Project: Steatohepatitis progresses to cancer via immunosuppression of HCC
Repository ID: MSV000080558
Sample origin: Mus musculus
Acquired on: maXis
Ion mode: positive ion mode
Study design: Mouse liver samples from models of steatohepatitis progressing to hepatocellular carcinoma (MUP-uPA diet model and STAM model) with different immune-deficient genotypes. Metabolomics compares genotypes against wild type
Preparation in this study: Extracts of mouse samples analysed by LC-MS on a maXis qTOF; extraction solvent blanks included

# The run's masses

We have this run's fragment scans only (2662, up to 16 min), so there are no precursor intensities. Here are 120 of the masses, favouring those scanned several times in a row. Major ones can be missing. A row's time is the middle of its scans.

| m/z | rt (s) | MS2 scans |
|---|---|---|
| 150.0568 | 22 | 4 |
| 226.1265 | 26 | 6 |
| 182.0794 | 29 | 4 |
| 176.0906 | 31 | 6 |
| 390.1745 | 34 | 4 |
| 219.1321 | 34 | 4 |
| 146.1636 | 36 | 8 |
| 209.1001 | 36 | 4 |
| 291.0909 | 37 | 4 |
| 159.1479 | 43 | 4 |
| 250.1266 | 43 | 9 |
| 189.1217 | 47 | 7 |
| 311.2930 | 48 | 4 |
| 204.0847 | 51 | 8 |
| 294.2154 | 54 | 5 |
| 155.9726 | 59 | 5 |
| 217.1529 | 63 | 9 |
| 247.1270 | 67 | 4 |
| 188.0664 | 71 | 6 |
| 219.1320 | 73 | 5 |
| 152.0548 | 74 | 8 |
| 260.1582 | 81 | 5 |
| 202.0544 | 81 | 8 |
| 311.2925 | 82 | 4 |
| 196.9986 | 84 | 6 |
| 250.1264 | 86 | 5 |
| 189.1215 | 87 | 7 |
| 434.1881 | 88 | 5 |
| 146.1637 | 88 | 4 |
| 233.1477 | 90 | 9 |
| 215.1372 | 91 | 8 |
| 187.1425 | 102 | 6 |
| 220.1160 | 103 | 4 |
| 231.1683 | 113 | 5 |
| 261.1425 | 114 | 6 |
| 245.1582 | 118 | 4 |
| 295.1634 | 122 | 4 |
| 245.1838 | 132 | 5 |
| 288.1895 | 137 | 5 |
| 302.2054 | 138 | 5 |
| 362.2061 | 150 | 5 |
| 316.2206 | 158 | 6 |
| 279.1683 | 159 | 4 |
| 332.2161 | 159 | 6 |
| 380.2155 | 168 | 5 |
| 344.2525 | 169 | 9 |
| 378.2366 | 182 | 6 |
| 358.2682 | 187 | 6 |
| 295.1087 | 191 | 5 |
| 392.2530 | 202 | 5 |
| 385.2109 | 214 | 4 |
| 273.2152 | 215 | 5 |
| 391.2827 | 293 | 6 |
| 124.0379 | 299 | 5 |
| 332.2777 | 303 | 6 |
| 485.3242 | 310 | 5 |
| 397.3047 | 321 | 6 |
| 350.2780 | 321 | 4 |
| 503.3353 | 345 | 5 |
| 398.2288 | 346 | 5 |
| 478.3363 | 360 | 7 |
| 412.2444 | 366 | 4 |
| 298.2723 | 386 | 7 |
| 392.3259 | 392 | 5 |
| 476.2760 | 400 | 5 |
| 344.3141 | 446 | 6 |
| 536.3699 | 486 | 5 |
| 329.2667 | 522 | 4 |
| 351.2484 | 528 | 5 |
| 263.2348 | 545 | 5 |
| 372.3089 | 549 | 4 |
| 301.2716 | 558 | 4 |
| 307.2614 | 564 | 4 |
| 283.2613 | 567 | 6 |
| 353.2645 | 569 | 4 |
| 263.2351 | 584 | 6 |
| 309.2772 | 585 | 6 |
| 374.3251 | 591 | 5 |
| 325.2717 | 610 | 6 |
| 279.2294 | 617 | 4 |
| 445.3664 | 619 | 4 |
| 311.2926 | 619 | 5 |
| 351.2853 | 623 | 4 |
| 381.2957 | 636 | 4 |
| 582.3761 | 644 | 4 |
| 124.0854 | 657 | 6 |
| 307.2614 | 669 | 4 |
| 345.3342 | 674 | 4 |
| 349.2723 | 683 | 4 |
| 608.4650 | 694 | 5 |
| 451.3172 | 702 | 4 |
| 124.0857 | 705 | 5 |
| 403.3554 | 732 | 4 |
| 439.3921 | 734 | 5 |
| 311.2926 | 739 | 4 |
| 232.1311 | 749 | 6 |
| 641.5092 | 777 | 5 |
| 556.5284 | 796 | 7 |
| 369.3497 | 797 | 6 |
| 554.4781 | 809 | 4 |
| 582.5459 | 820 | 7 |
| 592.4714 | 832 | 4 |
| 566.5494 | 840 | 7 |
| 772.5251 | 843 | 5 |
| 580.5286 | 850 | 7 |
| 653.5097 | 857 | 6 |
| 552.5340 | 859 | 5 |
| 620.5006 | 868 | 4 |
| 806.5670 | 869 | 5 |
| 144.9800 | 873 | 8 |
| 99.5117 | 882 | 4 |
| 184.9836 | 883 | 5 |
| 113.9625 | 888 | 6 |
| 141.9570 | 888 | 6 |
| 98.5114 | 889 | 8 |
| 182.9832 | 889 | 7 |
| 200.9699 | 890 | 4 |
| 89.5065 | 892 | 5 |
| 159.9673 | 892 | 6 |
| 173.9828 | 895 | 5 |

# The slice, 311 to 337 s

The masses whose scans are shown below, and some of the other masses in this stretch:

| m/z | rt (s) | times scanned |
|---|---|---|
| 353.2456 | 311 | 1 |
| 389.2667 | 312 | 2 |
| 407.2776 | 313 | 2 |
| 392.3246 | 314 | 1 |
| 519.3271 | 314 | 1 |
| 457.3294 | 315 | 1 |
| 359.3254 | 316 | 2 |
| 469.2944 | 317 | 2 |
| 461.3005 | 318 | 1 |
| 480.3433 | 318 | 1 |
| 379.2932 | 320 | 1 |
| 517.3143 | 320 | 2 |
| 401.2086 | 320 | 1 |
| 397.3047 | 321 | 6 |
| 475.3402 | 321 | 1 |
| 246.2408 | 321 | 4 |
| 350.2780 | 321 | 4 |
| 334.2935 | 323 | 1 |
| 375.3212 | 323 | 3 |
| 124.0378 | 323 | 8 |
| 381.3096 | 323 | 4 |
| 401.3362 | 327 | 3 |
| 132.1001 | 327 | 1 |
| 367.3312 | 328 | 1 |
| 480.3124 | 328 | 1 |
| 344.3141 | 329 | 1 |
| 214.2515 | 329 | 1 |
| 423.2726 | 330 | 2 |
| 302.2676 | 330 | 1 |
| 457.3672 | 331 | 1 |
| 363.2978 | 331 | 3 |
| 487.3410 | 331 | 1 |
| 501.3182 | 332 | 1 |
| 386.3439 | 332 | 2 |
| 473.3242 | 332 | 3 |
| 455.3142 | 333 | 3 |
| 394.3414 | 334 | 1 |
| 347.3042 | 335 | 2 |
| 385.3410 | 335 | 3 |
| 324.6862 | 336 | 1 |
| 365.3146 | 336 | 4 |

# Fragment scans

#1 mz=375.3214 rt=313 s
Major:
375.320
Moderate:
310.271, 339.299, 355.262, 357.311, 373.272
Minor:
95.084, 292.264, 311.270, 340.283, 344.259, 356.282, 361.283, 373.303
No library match. No confident formula. Mass differences fit H2O to 357.311, H2O + NH3 to 340.283, 2 H2O to 339.299.

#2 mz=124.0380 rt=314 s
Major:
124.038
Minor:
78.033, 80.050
Tentatively nicotinic acid, O=C(O)c1cccnc1 or a related isomer (C6H5NO2, [M+H]+). Likely class: Pyridines and derivatives.
Annotated peaks: 78.033 C5H4N+ (loss of CH2O2) | 80.050 C5H6N+ (loss of CO2) | 124.038 C6H6NO2+ (precursor)
Ranked candidates for C6H5NO2 [M+H]+: nicotinic acid, O=C(O)c1cccnc1 0.44 | something else 0.56

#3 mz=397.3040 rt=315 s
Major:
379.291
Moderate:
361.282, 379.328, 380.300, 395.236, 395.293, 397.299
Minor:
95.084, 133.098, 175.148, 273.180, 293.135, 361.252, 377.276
Composition C22H41N2O4+; not identified further.
Annotated peaks: 95.084 C7H11+ | 175.148 C13H19+ | 273.180 C13H25N2O4+ | 361.282 C22H37N2O2+ (loss of 2 H2O) | 379.291 C22H39N2O3+ (loss of H2O) | 397.299 C22H41N2O4+ (precursor)

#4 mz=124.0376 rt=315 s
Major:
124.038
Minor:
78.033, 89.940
Likely nicotinic acid, O=C(O)c1cccnc1 (C6H5NO2, [M+H]+). This scan alone may not settle the call.
Annotated peaks: 78.033 C5H4N+ (loss of CH2O2) | 124.038 C6H6NO2+ (precursor)
Ranked candidates for C6H5NO2 [M+H]+: nicotinic acid, O=C(O)c1cccnc1 0.83 | something else 0.17

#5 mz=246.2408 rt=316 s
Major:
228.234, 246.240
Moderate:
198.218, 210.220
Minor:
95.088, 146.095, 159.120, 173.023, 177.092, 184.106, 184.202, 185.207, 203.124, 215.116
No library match. No confident formula. Mass differences fit 2 H2O to 210.220.

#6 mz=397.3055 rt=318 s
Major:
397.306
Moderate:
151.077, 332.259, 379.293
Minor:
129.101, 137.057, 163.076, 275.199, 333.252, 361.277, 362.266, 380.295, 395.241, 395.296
Composition C22H41N2O4+; not identified further. This scan alone may not settle the call.
Annotated peaks: 129.101 C6H13N2O+ | 137.057 C8H9O2+ | 332.259 C21H34NO2+ | 333.252 C20H33N2O2+ | 362.266 C22H36NO3+ (loss of H2O + NH3) | 379.293 C22H39N2O3+ (loss of H2O) | 397.306 C22H41N2O4+ (precursor)

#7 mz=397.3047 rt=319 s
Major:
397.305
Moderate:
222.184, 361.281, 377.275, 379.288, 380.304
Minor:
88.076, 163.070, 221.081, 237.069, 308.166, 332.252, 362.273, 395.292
Composition C22H41N2O4+; not identified further. This scan alone may not settle the call.

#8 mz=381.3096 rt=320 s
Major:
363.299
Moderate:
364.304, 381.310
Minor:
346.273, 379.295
Tentative composition C22H41N2O3+.
Annotated peaks: 346.273 C22H36NO2+ (loss of H2O + NH3) | 363.299 C22H39N2O2+ (loss of H2O) | 381.310 C22H41N2O3+ (precursor)

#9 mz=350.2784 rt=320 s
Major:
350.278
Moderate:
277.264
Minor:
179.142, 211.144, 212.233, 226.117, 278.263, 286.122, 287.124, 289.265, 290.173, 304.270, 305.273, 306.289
Likely formula C20H35N3O2 ([M+H]+, ion C20H36N3O2+). This scan alone may not settle the call.
Annotated peaks: 179.142 C12H19O+ | 211.144 C11H19N2O2+ | 212.233 C14H30N+ | 277.264 C18H33N2+ (loss of C2H3NO2) | 304.270 C19H34N3+ (loss of CH2O2) | 306.289 C19H36N3+ (loss of CO2) | 350.278 C20H36N3O2+ (precursor)

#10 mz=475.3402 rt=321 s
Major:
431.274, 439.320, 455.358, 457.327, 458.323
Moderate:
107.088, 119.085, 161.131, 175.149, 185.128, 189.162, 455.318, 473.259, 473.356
Tentative composition C29H47O5+.

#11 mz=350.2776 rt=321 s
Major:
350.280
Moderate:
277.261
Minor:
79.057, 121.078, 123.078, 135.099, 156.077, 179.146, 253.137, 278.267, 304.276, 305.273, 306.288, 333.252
Likely formula C20H35N3O2 ([M+H]+, ion C20H36N3O2+). This scan alone may not settle the call.
Annotated peaks: 277.261 C18H33N2+ (loss of C2H3NO2) | 306.288 C19H36N3+ (loss of CO2) | 333.252 C20H33N2O2+ (loss of NH3) | 350.280 C20H36N3O2+ (precursor)

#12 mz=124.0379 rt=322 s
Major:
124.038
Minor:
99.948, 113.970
Composition C6H6NO2+; not identified further. This scan alone may not settle the call.

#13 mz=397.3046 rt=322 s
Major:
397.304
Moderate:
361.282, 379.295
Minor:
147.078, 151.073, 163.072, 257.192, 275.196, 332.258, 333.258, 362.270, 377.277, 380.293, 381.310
Composition C22H41N2O4+; not identified further. This scan alone may not settle the call.
Annotated peaks: 147.078 C10H11O+ | 151.073 C9H11O2+ | 163.072 C5H11N2O4+ | 275.196 C13H27N2O4+ | 332.258 C21H34NO2+ | 361.282 C22H37N2O2+ (loss of 2 H2O) | 362.270 C22H36NO3+ (loss of H2O + NH3) | 379.295 C22H39N2O3+ (loss of H2O) | 397.304 C22H41N2O4+ (precursor)

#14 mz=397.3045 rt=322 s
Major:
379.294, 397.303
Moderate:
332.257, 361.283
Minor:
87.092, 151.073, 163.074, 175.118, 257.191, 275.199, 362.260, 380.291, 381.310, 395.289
Composition C22H41N2O4+; not identified further. This scan alone may not settle the call.
Annotated peaks: 87.092 C4H11N2+ | 151.073 C9H11O2+ | 163.074 C10H11O2+ | 332.257 C21H34NO2+ | 361.283 C22H37N2O2+ (loss of 2 H2O) | 379.294 C22H39N2O3+ (loss of H2O) | 397.303 C22H41N2O4+ (precursor)

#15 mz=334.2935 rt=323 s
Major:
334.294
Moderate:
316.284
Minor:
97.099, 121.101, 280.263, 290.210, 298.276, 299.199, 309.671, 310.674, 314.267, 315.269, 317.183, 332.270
Tentative composition C18H40NO4+.

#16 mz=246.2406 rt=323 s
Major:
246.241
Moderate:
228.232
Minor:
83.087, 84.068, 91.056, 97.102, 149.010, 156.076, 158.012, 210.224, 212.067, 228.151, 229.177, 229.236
Tentative composition C14H32NO2+.

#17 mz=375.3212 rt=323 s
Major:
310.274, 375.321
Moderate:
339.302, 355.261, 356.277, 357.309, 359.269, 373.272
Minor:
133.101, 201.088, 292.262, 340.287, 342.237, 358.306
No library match. Formula candidates: C20H43N2O4+ 0.11. Mass differences fit H2O to 357.309.

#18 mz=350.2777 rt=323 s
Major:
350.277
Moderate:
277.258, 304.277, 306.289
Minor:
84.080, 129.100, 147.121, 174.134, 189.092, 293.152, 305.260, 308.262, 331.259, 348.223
Likely formula C20H35N3O2 ([M+H]+, ion C20H36N3O2+). This scan alone may not settle the call.
Annotated peaks: 84.080 C5H10N+ | 129.100 C6H13N2O+ | 277.258 C18H33N2+ (loss of C2H3NO2) | 306.289 C19H36N3+ (loss of CO2) | 350.277 C20H36N3O2+ (precursor)

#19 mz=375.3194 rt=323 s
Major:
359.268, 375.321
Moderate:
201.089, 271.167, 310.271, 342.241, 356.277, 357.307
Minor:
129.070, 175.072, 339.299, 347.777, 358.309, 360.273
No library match. No confident formula. Mass differences fit H2O to 357.307, 2 H2O to 339.299.

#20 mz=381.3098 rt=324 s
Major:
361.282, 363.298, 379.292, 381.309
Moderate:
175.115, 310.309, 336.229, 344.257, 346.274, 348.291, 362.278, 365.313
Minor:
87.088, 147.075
Composition C22H41N2O3+; not identified further. This scan alone may not settle the call.

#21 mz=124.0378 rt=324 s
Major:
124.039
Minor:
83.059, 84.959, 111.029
Tentative composition C6H6NO2+.

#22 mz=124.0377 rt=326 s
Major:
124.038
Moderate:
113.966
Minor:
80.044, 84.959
Tentative composition C6H6NO2+. This scan alone may not settle the call.

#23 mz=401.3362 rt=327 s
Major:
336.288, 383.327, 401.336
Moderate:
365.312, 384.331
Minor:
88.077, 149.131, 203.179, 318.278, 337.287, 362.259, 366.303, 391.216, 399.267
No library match. Formula candidates: C22H45N2O4+ 0.65. Top candidate: [M+H]+ of C22H44N2O4. Assuming C22H45N2O4+: peaks explained: 383.327 C22H43N2O3+, 365.312 C22H41N2O2+, 336.288 C21H38NO2+, 318.278 C21H36NO+, 203.179 C15H23+, 149.131 C11H17+, 88.077 C4H10NO+. Mass differences fit H2O to 383.327, 2 H2O to 365.312.

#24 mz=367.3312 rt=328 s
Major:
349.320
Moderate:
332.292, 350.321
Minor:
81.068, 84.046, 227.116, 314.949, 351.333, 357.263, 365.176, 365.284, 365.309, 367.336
Tentative composition C22H43N2O2+.
Annotated peaks: 81.068 C6H9+ | 332.292 C22H38NO+ (loss of H2O + NH3) | 349.320 C22H41N2O+ (loss of H2O)

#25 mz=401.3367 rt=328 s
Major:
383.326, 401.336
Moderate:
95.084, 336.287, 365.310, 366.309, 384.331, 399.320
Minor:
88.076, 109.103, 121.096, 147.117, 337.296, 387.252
Tentative composition C27H45O2+. The call may need more than this one scan.

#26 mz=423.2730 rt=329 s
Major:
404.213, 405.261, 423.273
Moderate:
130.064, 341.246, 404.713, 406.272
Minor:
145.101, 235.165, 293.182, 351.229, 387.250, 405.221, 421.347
Composition C24H39O6+; not identified further. This scan alone may not settle the call.

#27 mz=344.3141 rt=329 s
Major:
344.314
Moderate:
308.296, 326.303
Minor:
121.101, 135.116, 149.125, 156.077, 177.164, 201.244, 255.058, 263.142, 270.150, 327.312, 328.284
Tentative composition C20H42NO3+.

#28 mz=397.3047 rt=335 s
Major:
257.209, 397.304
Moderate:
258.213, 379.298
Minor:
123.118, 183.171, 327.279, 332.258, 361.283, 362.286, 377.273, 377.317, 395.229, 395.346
Tentative composition C22H41N2O4+. The call may need more than this one scan.
Annotated peaks: 183.171 C12H23O+ | 257.209 C15H29O3+ | 332.258 C21H34NO2+ | 361.283 C22H37N2O2+ (loss of 2 H2O) | 397.304 C22H41N2O4+ (precursor)

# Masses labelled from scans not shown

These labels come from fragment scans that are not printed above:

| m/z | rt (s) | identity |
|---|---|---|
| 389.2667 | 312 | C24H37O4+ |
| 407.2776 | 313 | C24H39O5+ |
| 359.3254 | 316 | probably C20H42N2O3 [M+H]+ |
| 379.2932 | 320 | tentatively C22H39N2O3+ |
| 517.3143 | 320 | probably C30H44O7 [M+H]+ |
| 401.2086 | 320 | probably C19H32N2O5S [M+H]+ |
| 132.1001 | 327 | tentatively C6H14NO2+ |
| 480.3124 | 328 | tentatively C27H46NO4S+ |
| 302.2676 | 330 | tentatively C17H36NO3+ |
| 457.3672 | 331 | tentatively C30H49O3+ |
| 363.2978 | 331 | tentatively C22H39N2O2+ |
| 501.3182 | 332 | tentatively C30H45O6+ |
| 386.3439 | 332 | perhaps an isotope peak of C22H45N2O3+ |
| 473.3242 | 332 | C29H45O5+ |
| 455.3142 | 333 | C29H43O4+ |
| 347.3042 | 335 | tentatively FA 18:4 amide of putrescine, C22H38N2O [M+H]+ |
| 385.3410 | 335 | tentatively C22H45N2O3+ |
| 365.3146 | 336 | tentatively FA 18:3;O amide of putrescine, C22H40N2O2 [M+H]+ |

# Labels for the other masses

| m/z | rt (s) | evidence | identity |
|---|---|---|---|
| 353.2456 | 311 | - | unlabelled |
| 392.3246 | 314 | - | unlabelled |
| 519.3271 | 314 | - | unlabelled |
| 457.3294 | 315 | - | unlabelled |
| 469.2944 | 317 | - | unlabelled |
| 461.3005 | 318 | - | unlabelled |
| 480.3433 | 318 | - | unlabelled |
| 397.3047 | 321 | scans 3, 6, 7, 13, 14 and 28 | C22H41N2O4+ |
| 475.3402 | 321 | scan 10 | tentatively C29H47O5+ |
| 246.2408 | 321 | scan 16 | tentatively C14H32NO2+ |
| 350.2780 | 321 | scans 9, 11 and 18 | probably C20H35N3O2 [M+H]+ |
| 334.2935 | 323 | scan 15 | tentatively C18H40NO4+ |
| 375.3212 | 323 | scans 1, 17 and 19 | unlabelled |
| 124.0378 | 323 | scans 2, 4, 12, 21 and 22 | likely nicotinic acid, C6H5NO2 [M+H]+ |
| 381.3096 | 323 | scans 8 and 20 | tentatively C22H41N2O3+ |
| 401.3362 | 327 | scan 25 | tentatively C27H45O2+ |
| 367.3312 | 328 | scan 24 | tentatively C22H43N2O2+ |
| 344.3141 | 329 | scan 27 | tentatively C20H42NO3+ |
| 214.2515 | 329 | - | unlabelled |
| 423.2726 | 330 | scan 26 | probably C24H39O6+ |
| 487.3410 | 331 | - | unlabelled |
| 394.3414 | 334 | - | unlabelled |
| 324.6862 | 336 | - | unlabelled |